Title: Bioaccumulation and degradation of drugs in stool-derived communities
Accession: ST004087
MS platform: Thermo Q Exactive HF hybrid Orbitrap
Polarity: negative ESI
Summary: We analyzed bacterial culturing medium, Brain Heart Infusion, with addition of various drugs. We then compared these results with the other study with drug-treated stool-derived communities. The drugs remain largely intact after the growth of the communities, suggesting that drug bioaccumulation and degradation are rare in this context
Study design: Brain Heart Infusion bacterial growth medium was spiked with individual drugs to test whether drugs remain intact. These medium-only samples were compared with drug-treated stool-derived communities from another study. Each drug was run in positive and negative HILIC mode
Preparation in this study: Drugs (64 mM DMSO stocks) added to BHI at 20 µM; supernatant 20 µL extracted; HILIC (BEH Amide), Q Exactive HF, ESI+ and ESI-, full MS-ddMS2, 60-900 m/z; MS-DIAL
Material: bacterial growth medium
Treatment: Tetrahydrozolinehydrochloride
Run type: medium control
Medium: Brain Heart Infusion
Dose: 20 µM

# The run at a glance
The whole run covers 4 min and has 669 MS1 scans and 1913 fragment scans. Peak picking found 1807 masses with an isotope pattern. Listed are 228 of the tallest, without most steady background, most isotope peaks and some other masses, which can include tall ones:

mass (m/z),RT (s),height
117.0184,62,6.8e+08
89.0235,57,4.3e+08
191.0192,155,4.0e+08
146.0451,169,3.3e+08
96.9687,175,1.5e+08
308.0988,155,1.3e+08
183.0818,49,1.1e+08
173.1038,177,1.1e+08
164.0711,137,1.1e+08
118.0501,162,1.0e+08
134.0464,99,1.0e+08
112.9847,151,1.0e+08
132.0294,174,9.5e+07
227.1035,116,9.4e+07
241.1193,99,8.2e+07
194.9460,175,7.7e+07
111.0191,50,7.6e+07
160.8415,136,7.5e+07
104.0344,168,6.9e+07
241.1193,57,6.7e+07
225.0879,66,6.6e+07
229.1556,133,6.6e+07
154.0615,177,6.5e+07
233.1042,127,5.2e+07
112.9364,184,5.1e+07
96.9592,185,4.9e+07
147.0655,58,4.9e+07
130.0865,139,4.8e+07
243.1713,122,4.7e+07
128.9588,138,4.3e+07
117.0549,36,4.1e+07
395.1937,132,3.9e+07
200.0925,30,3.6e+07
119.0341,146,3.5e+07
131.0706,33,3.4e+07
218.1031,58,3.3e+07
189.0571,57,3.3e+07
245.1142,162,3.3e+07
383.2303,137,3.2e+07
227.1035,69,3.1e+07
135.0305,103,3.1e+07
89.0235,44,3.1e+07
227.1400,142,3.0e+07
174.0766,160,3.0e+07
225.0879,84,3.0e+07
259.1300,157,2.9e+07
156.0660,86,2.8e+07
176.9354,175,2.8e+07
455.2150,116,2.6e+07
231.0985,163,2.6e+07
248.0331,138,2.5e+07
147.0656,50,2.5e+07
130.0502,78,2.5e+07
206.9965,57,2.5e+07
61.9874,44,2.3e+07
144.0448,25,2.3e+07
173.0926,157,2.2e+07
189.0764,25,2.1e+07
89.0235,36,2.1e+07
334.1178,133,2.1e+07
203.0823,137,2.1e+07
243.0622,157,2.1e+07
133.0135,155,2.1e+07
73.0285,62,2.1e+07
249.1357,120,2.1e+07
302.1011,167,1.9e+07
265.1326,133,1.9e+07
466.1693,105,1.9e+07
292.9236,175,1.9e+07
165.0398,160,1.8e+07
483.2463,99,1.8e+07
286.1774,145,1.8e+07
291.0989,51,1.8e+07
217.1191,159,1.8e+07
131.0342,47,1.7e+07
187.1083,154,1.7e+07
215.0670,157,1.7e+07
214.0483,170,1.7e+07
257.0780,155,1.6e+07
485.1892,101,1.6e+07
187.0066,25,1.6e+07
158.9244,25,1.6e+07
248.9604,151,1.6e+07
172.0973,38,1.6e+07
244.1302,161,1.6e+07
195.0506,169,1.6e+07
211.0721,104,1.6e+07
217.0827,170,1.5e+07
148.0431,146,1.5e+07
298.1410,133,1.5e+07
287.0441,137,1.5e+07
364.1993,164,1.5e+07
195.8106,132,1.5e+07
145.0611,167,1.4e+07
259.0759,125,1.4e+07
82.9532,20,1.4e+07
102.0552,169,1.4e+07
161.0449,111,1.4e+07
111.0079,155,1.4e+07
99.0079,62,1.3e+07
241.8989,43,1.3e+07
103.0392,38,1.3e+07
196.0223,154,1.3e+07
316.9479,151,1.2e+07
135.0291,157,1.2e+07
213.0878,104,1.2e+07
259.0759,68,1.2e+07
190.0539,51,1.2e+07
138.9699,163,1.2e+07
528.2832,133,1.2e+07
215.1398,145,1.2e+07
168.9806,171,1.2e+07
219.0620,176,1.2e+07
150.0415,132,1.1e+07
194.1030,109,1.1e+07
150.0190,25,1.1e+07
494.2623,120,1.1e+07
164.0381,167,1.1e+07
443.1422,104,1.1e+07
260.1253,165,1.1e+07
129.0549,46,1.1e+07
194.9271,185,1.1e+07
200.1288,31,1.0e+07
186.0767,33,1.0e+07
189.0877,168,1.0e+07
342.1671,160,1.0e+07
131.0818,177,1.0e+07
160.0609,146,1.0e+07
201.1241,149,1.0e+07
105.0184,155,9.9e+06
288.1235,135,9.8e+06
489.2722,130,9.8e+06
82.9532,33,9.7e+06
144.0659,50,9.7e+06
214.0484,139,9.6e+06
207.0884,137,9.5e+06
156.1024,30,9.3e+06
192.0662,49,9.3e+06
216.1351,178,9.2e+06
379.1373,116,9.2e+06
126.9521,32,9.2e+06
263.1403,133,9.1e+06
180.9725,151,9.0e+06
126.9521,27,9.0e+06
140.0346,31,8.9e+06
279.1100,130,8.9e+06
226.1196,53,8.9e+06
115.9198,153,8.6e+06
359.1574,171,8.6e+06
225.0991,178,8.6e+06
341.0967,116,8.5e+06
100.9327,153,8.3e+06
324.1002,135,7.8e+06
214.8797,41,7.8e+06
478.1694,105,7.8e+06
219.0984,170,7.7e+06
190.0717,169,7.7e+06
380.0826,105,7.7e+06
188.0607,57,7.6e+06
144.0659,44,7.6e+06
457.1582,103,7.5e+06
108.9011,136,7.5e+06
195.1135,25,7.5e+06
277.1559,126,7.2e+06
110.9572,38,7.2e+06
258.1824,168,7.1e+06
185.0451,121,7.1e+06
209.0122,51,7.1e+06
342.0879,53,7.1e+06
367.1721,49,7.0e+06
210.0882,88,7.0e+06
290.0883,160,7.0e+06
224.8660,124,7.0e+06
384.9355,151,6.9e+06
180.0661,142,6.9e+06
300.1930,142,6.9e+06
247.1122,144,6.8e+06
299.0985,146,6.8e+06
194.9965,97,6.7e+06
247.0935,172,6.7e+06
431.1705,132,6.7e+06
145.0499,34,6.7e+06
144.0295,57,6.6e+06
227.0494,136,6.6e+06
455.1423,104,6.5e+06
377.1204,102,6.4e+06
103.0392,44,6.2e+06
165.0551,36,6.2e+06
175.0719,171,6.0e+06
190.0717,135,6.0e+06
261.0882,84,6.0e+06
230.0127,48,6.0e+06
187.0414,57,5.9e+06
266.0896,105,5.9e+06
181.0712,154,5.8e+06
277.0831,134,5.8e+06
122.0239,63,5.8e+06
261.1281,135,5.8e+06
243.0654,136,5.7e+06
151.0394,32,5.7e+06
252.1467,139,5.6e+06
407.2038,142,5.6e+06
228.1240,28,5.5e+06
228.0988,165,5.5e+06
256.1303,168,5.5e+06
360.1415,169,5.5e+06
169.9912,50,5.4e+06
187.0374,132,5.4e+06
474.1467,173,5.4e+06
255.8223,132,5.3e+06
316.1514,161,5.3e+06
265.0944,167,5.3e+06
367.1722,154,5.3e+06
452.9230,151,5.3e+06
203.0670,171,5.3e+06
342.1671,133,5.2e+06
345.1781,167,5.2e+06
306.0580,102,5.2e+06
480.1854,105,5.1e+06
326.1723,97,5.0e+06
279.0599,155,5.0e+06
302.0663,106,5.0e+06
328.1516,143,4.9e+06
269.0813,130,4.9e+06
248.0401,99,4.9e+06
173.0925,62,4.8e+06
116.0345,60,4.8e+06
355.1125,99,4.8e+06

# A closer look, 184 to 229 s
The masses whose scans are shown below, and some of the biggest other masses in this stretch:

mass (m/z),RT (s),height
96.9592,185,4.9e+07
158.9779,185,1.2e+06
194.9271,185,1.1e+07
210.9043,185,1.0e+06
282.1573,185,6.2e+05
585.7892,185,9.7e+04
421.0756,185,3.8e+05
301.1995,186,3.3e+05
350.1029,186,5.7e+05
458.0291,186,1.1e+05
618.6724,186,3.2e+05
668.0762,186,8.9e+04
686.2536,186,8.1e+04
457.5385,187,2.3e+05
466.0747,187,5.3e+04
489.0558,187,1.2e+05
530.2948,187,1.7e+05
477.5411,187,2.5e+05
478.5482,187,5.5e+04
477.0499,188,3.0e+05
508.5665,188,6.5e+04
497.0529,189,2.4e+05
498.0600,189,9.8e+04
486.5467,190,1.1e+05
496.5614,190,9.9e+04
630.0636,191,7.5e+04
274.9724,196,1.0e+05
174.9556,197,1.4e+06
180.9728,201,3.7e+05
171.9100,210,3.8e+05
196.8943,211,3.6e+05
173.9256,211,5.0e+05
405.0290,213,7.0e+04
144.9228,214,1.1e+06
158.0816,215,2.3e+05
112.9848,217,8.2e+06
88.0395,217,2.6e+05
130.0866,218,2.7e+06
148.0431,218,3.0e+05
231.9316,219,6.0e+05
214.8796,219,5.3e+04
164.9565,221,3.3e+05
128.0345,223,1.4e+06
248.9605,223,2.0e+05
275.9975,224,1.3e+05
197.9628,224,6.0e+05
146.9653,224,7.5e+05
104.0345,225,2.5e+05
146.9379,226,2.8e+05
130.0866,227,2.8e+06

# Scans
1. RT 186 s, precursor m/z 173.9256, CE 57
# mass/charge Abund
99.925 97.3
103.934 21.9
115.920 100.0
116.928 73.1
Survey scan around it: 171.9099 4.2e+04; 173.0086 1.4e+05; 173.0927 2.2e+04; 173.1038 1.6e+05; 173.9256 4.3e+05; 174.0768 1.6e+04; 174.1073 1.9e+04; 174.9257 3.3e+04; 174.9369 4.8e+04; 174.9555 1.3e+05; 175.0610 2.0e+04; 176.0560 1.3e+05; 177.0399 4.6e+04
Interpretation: Likely metal adduct ion. (p = 0.86)

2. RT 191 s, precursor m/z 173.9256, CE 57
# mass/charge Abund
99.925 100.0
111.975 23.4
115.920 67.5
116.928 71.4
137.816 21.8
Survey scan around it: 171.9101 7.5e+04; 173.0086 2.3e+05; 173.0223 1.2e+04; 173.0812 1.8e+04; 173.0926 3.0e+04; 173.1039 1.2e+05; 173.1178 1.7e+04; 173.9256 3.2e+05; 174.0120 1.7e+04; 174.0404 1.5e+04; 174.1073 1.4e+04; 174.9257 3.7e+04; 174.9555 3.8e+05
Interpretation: Likely metal adduct ion. (p = 0.86)

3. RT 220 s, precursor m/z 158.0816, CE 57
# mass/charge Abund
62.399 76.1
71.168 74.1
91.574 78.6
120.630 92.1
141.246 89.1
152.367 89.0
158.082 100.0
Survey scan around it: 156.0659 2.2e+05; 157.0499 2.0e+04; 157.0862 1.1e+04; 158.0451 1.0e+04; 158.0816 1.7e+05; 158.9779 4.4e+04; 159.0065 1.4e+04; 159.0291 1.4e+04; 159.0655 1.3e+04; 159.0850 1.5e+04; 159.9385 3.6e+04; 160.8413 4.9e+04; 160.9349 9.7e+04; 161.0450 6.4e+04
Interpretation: Tentative composition C7H12NO3-. A better scan would help confirm this. Much of the strong signal is not assigned to this ion.

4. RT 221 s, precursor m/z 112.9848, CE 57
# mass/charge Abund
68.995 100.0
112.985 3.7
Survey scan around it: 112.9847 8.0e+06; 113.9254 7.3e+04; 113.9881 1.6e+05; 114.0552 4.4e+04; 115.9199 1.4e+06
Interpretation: [M-H]- of C2HF3O2, probably Trifluoroacetic acid, O=C(O)C(F)(F)F. (p = 0.77). Likely class: Carboxylic acids and derivatives. A better scan would help confirm this.
Assigned peaks: 112.985 C2F3O2- precursor | 68.995 CF3- (loss of CO2)
Ranked candidates for C2HF3O2 [M-H]-: Trifluoroacetic acid, O=C(O)C(F)(F)F (0.77) | other (0.23)

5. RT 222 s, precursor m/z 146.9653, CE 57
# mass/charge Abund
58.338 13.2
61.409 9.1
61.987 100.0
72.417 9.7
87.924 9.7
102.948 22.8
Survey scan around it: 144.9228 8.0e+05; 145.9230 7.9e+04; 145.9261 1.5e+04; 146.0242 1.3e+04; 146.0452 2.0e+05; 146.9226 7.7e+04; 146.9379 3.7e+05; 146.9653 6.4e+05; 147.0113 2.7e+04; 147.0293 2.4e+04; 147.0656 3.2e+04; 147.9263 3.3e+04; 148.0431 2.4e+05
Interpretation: Likely inorganic or metal-containing ion. A better scan would help confirm this. (p = 0.77)

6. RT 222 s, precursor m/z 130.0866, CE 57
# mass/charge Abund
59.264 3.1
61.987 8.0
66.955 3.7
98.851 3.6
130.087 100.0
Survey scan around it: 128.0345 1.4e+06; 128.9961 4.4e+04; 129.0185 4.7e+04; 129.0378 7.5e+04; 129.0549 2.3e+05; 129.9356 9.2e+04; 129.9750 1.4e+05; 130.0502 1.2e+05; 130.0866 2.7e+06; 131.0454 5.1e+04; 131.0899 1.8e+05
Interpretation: Ion formula C6H12NO2-; adduct and structure open. A better scan would help confirm this.

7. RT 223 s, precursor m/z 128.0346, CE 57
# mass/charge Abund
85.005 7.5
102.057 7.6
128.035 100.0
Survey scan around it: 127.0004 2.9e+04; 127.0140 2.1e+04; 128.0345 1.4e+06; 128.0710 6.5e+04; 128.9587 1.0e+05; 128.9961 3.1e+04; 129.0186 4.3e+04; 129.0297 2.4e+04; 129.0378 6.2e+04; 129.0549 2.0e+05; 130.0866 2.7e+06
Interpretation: Tentative composition C5H6NO3-. This ion alone may not settle the call.

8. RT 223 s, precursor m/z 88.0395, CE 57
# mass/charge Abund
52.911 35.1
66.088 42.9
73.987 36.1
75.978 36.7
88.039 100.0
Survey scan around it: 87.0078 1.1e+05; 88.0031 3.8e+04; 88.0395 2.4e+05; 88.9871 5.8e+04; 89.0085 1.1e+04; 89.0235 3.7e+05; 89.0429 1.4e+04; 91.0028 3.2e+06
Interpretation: Tentative composition C3H6NO2-. Possibly formed in the source. Much of the strong signal is not assigned to this ion.

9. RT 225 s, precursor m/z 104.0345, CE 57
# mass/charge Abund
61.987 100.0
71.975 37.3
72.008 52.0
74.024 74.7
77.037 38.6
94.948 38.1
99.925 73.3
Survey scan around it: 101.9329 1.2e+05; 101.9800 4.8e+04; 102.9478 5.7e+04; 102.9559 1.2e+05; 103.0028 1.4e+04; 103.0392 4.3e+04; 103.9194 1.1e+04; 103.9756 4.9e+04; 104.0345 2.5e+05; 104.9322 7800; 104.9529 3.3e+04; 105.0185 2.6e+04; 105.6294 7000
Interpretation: Tentative composition C3H6NO3-. (p = 0.72).
Assigned peaks: 74.024 C2H4NO2- (loss of CH2O) | 72.008 C2H2NO2- (loss of CH4O)

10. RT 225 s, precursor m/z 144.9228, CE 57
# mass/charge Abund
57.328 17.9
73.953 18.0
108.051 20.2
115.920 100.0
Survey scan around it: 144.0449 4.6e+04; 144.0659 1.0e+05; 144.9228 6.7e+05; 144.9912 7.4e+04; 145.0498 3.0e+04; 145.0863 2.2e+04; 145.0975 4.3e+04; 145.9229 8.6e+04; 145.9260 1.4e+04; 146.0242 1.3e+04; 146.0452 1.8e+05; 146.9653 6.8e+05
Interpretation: Likely iron adduct ion: FeC2HO4-. A better scan would help confirm this. (p = 0.91)

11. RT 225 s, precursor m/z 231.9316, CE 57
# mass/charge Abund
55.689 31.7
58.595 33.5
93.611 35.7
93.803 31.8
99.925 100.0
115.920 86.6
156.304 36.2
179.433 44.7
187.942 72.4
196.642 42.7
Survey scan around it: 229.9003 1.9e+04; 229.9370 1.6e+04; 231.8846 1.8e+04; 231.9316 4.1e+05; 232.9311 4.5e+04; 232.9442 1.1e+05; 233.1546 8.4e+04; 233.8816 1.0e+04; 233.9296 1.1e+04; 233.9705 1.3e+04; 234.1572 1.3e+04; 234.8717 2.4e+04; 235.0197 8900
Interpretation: Likely inorganic or metal-containing ion. A better scan would help confirm this. (p = 0.78)

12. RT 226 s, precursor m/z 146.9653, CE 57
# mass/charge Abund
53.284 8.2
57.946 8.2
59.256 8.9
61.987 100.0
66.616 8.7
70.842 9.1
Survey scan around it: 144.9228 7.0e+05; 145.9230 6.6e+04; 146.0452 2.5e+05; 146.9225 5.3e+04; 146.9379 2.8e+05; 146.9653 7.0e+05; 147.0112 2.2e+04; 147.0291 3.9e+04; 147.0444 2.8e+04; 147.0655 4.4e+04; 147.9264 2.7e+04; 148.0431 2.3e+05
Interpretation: Likely inorganic or metal-containing ion. A better scan would help confirm this. (p = 0.78)

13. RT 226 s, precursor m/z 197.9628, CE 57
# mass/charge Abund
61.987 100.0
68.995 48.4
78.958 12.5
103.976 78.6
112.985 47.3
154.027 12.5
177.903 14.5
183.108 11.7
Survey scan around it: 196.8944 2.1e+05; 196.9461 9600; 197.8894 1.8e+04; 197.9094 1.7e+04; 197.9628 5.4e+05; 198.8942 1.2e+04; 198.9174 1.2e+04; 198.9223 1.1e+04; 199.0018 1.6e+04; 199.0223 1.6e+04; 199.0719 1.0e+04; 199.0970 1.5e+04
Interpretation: Likely salt cluster ion: C2NO5F3Na-. (p = 0.97)

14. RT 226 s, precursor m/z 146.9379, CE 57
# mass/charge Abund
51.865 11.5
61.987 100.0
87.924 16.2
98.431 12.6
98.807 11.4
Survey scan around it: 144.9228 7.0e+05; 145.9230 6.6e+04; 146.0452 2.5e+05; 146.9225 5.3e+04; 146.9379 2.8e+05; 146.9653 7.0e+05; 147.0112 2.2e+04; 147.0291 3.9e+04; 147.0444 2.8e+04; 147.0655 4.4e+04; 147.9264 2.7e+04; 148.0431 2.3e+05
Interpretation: Likely inorganic or metal-containing ion. A better scan would help confirm this. (p = 0.78) The spectrum may be mixed.

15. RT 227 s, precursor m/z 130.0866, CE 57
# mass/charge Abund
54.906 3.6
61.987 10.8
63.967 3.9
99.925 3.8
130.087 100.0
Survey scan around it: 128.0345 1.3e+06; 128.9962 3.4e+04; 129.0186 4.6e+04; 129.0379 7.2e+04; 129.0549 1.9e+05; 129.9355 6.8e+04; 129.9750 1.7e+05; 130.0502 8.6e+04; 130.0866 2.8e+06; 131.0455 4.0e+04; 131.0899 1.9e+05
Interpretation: Tentative composition C6H12NO2-.

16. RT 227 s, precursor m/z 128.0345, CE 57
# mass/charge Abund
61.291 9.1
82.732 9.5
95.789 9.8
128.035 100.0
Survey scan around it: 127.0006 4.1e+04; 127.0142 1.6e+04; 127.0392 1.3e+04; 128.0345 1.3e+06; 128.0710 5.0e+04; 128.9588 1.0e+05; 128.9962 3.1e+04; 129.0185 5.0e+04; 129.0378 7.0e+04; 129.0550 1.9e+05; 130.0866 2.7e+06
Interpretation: Tentative composition C5H6NO3-. A better scan would help confirm this.

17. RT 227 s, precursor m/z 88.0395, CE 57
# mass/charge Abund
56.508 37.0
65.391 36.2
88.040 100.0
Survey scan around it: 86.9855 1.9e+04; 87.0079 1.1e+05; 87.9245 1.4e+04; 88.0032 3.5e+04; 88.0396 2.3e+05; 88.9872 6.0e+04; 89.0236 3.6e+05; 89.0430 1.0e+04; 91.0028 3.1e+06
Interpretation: Tentative composition C3H6NO2-. Possibly formed in the source.

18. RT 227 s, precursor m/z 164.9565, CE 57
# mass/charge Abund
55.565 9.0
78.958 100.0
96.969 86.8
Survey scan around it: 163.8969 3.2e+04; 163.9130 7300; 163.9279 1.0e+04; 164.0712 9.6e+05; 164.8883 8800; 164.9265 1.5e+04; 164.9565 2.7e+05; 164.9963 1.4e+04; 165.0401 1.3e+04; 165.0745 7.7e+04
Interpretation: Tentative composition C2H3ClNaO5-. This ion alone may not settle the call. (p = 0.68).
Assigned peaks: 96.969 CH2ClO3- (loss of CHNaO2) | 78.958 CClO2- (loss of CH3NaO3)

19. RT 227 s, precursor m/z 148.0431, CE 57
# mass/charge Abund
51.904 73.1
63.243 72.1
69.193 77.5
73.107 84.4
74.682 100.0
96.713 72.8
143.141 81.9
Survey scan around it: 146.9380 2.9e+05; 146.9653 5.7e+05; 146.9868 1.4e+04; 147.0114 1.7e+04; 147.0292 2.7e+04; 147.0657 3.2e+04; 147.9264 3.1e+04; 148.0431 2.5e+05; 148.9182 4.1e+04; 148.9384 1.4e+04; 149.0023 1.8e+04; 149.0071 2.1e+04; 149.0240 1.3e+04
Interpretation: Tentative composition C5H10NO2S-. Much of the strong signal is not assigned to this ion.

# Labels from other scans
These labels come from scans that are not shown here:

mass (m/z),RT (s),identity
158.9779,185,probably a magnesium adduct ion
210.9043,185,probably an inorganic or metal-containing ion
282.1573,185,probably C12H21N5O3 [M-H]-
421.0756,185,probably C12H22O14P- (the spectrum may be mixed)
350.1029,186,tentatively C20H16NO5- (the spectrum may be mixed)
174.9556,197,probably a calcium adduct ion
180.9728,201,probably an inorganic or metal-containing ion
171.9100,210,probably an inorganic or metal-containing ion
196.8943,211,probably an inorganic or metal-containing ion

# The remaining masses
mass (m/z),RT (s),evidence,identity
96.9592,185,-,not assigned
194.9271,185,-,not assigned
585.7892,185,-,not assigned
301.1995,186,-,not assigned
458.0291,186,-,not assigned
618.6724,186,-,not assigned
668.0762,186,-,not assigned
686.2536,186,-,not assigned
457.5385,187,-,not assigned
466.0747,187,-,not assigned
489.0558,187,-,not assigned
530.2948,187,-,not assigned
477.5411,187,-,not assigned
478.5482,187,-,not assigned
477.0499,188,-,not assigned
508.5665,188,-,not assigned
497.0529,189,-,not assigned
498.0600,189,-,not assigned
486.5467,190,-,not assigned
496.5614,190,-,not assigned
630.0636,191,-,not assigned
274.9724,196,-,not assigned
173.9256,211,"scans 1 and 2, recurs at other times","probably a metal adduct ion (perhaps background, or a peak's tail)"
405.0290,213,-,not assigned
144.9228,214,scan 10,probably an iron adduct ion
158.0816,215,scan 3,tentatively C7H12NO3- (the spectrum may be mixed)
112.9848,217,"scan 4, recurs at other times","likely Trifluoroacetic acid, C2HF3O2 [M-H]-, usually a lab contaminant (perhaps background, or a peak's tail)"
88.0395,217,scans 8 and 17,tentatively C3H6NO2- (the spectrum may be mixed)
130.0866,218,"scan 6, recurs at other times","probably C6H12NO2- (perhaps background, or a peak's tail)"
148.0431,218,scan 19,tentatively C5H10NO2S- (the spectrum may be mixed)
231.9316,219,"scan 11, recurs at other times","probably an inorganic or metal-containing ion (perhaps background, or a peak's tail)"
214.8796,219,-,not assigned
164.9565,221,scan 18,tentatively C2H3ClNaO5-
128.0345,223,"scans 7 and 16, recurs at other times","tentatively C5H6NO3- (perhaps background, or a peak's tail)"
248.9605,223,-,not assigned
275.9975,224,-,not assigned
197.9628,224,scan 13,probably a salt cluster ion
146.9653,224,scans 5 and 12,probably an inorganic or metal-containing ion
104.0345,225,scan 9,tentatively C3H6NO3-
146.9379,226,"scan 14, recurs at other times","probably an inorganic or metal-containing ion (perhaps background, or a peak's tail)"
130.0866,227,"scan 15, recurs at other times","tentatively C6H12NO2- (perhaps background, or a peak's tail)"